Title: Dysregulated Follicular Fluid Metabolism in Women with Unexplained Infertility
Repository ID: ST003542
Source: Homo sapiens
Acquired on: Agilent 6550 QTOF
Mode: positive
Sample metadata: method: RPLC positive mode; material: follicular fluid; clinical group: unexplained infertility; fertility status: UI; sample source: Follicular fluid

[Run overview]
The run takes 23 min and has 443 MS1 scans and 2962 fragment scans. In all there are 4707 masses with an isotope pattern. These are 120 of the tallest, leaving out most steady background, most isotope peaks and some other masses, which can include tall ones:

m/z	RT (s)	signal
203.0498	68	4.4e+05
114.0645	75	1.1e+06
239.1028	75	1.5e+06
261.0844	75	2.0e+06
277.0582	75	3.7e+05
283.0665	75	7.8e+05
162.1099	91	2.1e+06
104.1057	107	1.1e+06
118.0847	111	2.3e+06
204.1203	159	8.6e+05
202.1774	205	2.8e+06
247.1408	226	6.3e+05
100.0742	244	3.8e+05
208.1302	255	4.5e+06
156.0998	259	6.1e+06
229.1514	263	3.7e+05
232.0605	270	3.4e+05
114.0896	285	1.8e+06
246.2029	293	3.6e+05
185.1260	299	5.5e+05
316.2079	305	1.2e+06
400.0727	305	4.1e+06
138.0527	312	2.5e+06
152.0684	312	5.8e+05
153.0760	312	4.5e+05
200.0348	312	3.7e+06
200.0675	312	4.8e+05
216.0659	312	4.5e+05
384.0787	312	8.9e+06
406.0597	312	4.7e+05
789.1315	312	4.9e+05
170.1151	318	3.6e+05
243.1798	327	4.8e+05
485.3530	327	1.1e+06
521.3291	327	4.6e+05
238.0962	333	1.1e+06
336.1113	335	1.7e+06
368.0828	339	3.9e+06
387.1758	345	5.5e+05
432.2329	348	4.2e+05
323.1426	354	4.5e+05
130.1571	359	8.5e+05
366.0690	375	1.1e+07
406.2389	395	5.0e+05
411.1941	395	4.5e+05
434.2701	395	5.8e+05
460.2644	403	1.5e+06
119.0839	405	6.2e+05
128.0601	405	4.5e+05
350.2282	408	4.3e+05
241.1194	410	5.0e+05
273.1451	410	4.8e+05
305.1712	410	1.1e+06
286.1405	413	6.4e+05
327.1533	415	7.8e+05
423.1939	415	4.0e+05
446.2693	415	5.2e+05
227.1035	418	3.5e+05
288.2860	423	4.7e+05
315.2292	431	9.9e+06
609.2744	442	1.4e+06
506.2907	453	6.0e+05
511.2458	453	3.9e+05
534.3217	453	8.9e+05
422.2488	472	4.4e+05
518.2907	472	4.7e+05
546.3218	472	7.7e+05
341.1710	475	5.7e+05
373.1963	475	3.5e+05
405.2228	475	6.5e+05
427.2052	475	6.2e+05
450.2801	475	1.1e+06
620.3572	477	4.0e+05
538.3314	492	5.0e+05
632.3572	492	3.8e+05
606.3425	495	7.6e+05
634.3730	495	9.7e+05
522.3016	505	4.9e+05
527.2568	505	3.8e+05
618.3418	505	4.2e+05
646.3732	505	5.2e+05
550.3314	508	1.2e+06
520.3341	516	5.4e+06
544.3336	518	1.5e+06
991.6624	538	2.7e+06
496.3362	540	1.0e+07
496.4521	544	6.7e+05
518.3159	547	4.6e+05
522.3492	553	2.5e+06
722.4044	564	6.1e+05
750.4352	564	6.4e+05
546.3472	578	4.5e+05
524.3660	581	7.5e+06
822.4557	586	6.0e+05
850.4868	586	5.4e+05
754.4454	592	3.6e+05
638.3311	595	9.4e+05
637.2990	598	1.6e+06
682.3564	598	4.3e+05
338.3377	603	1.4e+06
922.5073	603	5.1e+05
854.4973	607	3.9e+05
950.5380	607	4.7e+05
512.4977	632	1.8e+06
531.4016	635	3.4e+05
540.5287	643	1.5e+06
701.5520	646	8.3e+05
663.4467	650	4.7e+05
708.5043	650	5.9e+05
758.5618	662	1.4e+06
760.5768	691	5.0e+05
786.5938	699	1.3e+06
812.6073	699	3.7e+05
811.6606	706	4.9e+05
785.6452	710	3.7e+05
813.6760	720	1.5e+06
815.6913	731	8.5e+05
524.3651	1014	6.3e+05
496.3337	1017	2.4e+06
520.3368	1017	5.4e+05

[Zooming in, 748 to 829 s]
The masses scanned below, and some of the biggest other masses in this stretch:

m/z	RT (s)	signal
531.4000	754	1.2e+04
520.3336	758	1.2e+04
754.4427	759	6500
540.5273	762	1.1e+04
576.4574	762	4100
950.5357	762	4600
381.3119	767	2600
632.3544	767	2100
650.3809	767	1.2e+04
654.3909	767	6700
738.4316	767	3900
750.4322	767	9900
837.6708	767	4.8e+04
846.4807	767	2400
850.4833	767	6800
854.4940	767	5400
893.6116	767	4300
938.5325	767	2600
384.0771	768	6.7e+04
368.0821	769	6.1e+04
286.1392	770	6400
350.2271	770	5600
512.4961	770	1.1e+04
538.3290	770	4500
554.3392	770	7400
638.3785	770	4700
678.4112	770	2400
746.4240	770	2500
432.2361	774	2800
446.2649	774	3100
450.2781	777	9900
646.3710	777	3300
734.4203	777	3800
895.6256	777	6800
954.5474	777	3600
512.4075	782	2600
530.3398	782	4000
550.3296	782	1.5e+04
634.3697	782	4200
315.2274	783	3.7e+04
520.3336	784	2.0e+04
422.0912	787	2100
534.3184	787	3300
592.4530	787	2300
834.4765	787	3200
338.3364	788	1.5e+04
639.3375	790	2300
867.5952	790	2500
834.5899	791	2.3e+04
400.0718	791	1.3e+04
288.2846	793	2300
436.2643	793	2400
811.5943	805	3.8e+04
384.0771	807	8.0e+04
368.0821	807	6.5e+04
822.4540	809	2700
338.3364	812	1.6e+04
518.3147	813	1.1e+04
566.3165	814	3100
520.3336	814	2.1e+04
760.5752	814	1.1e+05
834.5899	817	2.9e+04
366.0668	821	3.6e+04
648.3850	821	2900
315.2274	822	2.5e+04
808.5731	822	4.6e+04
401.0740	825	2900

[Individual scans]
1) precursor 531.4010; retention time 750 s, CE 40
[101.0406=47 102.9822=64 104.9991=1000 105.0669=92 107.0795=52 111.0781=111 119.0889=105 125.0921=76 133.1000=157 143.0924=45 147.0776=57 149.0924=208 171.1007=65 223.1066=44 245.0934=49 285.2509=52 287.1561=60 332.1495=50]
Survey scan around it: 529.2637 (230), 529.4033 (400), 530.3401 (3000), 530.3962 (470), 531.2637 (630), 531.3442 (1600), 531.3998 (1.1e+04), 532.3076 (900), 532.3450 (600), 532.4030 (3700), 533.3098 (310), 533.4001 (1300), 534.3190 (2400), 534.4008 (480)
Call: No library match. Formula: undetermined. By mass alone: 171.1007 C9H15O3+, 133.1000 C10H13+.

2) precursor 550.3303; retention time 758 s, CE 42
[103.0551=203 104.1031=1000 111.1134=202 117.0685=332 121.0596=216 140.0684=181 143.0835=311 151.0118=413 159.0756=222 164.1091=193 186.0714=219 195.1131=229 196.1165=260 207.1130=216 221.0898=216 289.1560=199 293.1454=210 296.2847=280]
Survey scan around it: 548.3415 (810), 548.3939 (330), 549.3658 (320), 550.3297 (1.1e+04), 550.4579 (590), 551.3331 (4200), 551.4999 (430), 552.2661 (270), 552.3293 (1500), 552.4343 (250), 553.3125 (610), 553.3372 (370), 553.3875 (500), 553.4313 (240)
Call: Tentative composition C26H44N7O6+. The call may need more than this one scan. Estimated probability 0.62.

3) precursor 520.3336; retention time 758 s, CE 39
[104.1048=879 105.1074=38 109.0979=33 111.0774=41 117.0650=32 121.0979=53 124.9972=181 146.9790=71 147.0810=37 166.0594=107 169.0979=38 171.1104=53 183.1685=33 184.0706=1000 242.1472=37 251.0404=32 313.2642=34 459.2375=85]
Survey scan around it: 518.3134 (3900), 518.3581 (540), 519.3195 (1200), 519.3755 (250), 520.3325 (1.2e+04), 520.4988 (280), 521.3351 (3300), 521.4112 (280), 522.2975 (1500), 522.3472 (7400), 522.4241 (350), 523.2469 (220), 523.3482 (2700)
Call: Composition C26H51NO7P+; not identified further. A better scan would help confirm this.

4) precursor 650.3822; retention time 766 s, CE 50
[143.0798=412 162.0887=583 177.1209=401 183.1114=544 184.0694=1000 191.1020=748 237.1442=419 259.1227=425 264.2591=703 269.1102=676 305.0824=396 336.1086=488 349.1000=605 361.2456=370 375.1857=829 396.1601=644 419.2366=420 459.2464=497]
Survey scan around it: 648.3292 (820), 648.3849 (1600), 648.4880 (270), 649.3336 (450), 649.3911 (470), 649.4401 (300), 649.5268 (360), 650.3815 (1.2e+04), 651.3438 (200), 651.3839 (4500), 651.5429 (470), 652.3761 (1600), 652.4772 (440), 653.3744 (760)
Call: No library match. Formula: undetermined. By mass alone: 143.0798 C6H11N2O2+.

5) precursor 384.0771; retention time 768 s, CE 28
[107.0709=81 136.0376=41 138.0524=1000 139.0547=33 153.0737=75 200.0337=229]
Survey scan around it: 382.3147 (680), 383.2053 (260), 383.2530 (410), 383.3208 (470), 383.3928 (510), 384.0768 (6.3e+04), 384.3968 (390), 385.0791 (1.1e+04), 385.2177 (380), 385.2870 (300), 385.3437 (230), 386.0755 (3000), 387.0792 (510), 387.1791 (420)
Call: Composition C16H16F2N3O4S+; not identified further.

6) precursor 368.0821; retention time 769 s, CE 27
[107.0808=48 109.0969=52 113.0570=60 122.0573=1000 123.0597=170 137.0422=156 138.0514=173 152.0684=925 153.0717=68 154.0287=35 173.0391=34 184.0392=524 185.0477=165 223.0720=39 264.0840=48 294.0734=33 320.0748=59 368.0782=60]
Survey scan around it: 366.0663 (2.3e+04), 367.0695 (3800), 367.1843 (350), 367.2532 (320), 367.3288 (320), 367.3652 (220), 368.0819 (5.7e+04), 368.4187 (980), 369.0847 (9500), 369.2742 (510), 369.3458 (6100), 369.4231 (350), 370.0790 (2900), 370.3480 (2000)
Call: Composition C16H16F2N3O3S+; not identified further. Estimated probability 0.95. Likely class: Benzimidazoles.

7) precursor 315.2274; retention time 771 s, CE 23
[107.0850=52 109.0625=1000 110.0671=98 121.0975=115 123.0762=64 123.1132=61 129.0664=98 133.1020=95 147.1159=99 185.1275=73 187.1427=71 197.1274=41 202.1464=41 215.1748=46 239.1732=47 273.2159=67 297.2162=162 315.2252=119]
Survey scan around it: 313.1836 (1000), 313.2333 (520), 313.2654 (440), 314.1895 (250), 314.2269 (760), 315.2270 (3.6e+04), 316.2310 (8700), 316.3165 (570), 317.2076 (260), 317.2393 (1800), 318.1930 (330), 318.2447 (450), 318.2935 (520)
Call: Composition C21H31O2+; not identified further. A better scan would help confirm this. Much of the strong signal is not assigned to this ion.

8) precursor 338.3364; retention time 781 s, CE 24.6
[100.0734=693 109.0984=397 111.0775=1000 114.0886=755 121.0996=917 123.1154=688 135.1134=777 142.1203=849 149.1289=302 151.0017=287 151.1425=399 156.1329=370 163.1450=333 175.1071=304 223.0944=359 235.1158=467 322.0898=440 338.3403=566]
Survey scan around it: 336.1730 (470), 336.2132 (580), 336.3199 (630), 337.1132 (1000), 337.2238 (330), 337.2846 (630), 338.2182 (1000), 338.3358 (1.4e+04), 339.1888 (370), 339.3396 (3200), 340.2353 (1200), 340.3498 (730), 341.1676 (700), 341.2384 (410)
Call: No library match. Formula: undetermined. By mass alone: 123.1154 C9H15+, 121.0996 C9H13+.

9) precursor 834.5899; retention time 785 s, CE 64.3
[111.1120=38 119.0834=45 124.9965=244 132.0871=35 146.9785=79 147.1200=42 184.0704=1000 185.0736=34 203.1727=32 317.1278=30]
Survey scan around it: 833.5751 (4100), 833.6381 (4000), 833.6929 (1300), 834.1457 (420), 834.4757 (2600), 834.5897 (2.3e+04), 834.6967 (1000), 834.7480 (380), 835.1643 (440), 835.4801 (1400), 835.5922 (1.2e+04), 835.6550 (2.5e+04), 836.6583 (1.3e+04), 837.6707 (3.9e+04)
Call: Composition C48H85NO8P+; not identified further. Estimated probability 0.95. Likely class: Glycerophospholipids. A better scan would help confirm this.

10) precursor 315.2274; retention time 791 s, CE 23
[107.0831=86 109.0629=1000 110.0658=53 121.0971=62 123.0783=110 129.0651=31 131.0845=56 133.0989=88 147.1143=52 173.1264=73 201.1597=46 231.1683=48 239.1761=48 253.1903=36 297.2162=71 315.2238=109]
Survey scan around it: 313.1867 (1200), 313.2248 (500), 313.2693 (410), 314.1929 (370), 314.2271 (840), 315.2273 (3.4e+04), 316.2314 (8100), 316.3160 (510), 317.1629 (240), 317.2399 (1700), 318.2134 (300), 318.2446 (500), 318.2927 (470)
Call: [M+H]+ of C21H30O2; probably progesterone, CC(=O)C1CCC2C3CCC4=CC(=O)CCC4(C)C3CCC12C or a near isomer. A better scan would help confirm this. Estimated probability 0.85.
Chance of each structure for C21H30O2 [M+H]+:
- progesterone, CC(=O)C1CCC2C3CCC4=CC(=O)CCC4(C)C3CCC12C 0.39
- CC=C1C(O)CC2C3CCC4=CC(=O)CCC4(C)C3CCC12C 0.11
- CCC12CCC3C(CCC4=CC(=O)CCC43C)C1CCC2C=O 0.06
- C=C1CC2(C)C(=CC1=O)CCC1C2CCC2(C)C1CCC2(C)O 0.05
- CC1OC12CCC1C3CCC4=CC(=O)CCC4(C)C3CCC12C 0.04
- not listed 0.35

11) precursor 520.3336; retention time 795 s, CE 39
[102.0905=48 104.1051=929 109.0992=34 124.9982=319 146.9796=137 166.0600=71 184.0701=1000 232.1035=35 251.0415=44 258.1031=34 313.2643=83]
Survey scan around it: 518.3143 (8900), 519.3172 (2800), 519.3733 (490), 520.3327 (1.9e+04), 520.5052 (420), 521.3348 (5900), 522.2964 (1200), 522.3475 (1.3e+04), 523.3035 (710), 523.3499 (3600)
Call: Composition C26H51NO7P+; not identified further. A better scan would help confirm this.

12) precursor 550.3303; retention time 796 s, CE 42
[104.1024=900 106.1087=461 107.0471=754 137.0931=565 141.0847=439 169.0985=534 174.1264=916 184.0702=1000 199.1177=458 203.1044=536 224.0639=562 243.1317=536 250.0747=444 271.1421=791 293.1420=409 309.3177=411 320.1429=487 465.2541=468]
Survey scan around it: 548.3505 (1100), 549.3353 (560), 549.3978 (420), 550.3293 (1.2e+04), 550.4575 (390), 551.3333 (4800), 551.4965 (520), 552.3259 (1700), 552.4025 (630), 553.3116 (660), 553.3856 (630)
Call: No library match. Formula: undetermined. By mass alone: 174.1264 C12H16N+.

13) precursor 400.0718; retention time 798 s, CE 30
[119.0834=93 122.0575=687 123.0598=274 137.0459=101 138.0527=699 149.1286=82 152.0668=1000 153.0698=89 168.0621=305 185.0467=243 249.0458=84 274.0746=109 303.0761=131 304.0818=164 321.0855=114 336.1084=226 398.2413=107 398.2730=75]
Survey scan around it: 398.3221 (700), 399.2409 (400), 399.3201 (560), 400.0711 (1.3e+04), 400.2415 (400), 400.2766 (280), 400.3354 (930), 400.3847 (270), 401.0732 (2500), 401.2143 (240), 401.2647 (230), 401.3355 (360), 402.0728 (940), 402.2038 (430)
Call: [M+H]+ of C16H15F2N3O5S; a weak lead is COc1ccnc(CS(=O)(=O)c2nc3ccc(OC(F)F)cc3[nH]2)c1OC or something close to it.

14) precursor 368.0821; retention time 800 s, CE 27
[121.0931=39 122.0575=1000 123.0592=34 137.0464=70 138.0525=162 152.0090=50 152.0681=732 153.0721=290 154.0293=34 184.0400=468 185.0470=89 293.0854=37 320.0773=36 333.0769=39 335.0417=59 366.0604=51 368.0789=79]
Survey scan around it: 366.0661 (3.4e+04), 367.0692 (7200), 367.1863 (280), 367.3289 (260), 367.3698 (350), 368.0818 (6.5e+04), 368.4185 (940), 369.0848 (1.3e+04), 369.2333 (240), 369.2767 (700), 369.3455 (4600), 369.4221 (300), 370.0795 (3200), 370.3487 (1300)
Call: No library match. Formula: undetermined.

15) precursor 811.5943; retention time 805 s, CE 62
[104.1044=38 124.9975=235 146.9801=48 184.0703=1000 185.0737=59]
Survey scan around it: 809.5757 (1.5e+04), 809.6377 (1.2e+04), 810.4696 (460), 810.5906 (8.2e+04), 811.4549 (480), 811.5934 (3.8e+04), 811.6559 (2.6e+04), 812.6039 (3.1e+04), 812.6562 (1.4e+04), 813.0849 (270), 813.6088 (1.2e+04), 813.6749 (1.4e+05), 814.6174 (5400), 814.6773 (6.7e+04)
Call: Tentative composition C46H85NO8P+. The selected precursor is its M+1 isotope peak.

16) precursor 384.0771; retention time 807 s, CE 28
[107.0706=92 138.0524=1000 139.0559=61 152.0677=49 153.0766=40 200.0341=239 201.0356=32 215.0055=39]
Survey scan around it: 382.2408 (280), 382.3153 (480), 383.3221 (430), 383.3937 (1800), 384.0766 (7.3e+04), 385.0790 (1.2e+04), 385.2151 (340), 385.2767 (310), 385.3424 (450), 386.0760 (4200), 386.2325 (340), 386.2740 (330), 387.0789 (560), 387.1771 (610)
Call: Tentative composition C14H18N5O4S2+. The call may need more than this one scan. Estimated probability 0.67.

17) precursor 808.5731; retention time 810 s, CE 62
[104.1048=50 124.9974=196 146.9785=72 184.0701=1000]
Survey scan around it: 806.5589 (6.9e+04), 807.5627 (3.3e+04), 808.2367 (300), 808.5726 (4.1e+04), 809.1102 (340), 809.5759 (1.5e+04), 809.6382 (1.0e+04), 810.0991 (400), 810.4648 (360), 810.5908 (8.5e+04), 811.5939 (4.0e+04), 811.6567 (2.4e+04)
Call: Tentative composition C46H81NO8P+. The selected precursor is its M+2 isotope peak.

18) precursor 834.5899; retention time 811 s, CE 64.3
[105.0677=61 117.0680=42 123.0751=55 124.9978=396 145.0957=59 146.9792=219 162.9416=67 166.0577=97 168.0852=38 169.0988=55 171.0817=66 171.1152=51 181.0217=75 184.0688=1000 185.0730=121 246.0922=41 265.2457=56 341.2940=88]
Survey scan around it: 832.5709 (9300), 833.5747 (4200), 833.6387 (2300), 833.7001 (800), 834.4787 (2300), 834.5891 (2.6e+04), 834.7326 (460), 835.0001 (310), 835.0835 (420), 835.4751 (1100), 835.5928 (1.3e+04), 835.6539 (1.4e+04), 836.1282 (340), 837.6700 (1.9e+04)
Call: Tentative composition C46H86NNaO8P+. Estimated probability 0.90. Likely class: Glycerophospholipids. This ion alone may not settle the call.

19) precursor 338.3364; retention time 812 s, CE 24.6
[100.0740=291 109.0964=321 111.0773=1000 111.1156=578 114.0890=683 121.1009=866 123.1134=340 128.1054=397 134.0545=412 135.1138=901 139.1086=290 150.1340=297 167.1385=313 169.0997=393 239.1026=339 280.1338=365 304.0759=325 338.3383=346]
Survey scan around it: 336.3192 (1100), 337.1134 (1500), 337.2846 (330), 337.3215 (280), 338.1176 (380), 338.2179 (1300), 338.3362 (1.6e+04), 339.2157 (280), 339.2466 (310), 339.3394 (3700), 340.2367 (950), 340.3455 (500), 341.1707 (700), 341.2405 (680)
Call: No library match. Formula: undetermined. By mass alone: 121.1009 C9H13+, 111.1156 C8H15+.

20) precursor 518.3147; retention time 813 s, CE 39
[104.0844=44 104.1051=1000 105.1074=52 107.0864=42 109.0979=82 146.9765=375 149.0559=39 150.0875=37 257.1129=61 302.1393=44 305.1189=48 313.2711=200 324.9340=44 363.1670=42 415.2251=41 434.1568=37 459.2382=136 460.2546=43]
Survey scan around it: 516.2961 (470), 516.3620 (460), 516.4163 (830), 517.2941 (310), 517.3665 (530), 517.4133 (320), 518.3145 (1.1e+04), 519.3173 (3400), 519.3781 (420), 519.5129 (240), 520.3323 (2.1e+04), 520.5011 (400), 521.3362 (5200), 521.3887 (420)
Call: Tentative composition C24H50NNaO7P+. A better scan would help confirm this. Much of the strong signal is not assigned to this ion.

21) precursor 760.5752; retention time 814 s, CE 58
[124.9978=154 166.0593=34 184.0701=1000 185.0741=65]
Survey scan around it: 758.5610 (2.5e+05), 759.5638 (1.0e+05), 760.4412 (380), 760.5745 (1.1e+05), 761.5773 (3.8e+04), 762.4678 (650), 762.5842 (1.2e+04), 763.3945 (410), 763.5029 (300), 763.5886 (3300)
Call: Tentative composition C42H81NO8P+. The selected precursor is its M+2 isotope peak.

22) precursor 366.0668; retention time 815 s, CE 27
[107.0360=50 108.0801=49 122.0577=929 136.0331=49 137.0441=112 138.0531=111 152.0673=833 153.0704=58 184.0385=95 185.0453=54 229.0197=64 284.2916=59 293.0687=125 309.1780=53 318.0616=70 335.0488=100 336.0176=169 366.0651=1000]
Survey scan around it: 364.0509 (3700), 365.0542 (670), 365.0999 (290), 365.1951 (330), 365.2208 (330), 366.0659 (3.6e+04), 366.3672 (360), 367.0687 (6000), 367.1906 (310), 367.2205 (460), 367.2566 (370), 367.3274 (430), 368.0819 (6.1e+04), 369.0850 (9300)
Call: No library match. Formula: undetermined. By mass alone: 108.0801 C7H10N+.

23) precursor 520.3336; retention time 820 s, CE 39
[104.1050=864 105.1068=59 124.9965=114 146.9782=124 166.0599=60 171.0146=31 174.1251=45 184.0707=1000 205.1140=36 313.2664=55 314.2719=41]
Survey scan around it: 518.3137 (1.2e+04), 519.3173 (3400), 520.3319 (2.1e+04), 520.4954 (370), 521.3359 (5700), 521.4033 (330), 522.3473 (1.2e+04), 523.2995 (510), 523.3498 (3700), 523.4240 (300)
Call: Composition C26H51NO7P+; not identified further. A better scan would help confirm this.

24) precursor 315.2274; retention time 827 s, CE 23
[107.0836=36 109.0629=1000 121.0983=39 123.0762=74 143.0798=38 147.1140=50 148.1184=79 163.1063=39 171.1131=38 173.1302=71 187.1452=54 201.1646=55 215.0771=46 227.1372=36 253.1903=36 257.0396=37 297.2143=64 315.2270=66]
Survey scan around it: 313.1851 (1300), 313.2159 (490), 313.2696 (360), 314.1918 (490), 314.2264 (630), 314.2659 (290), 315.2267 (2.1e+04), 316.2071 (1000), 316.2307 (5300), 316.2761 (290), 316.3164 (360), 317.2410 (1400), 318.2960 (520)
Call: Composition C21H31O2+; not identified further. A better scan would help confirm this. Estimated probability 0.97.

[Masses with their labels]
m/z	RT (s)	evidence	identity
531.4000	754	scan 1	unknown
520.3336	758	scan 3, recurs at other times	probably C26H51NO7P+ (perhaps background, or a peak's tail)
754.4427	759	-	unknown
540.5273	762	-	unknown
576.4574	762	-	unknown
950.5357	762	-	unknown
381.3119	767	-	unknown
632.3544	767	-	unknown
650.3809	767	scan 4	unknown
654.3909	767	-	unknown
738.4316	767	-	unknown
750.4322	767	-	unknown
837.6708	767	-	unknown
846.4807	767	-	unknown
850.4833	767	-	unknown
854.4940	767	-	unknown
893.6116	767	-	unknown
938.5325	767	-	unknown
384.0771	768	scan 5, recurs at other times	probably C16H16F2N3O4S+ (perhaps background, or a peak's tail)
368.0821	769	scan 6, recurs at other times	C16H16F2N3O3S+ (perhaps background, or a peak's tail)
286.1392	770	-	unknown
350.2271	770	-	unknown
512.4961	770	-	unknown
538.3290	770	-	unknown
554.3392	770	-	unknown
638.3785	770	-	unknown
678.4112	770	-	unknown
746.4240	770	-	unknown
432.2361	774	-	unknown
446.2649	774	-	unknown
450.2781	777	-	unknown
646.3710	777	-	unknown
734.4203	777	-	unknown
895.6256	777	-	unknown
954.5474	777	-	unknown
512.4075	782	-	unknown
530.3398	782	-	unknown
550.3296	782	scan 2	tentatively C26H44N7O6+
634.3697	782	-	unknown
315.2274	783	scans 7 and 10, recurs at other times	likely progesterone or an isomer, C21H30O2 [M+H]+ (perhaps background, or a peak's tail)
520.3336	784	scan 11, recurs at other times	probably C26H51NO7P+ (perhaps background, or a peak's tail)
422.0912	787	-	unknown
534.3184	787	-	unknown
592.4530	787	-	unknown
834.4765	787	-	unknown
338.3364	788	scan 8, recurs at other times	unknown (perhaps background, or a peak's tail)
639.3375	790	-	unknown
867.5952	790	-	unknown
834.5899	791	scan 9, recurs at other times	probably C48H85NO8P+ (perhaps background, or a peak's tail)
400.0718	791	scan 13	tentatively COc1ccnc(CS(=O)(=O)c2nc3ccc(OC(F)F)cc3[nH]2)c1OC or an isomer, C16H15F2N3O5S [M+H]+
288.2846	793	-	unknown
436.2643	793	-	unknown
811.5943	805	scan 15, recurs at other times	perhaps an isotope peak of C46H85NO8P+ (perhaps background, or a peak's tail)
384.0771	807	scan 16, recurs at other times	tentatively C14H18N5O4S2+ (perhaps background, or a peak's tail)
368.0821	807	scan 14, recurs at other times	unknown (perhaps background, or a peak's tail)
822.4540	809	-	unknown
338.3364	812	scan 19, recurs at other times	unknown (perhaps background, or a peak's tail)
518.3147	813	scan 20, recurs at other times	tentatively C24H50NNaO7P+ (the spectrum may be mixed) (perhaps background, or a peak's tail)
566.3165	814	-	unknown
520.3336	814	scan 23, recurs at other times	probably C26H51NO7P+ (perhaps background, or a peak's tail)
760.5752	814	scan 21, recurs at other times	perhaps an isotope peak of C42H81NO8P+ (perhaps background, or a peak's tail)
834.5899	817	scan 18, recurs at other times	tentatively C46H86NNaO8P+ (perhaps background, or a peak's tail)
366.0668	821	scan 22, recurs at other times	unknown (perhaps background, or a peak's tail)
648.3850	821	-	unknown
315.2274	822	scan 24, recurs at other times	probably C21H31O2+ (perhaps background, or a peak's tail)
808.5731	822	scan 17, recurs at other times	perhaps an isotope peak of C46H81NO8P+ (perhaps background, or a peak's tail)
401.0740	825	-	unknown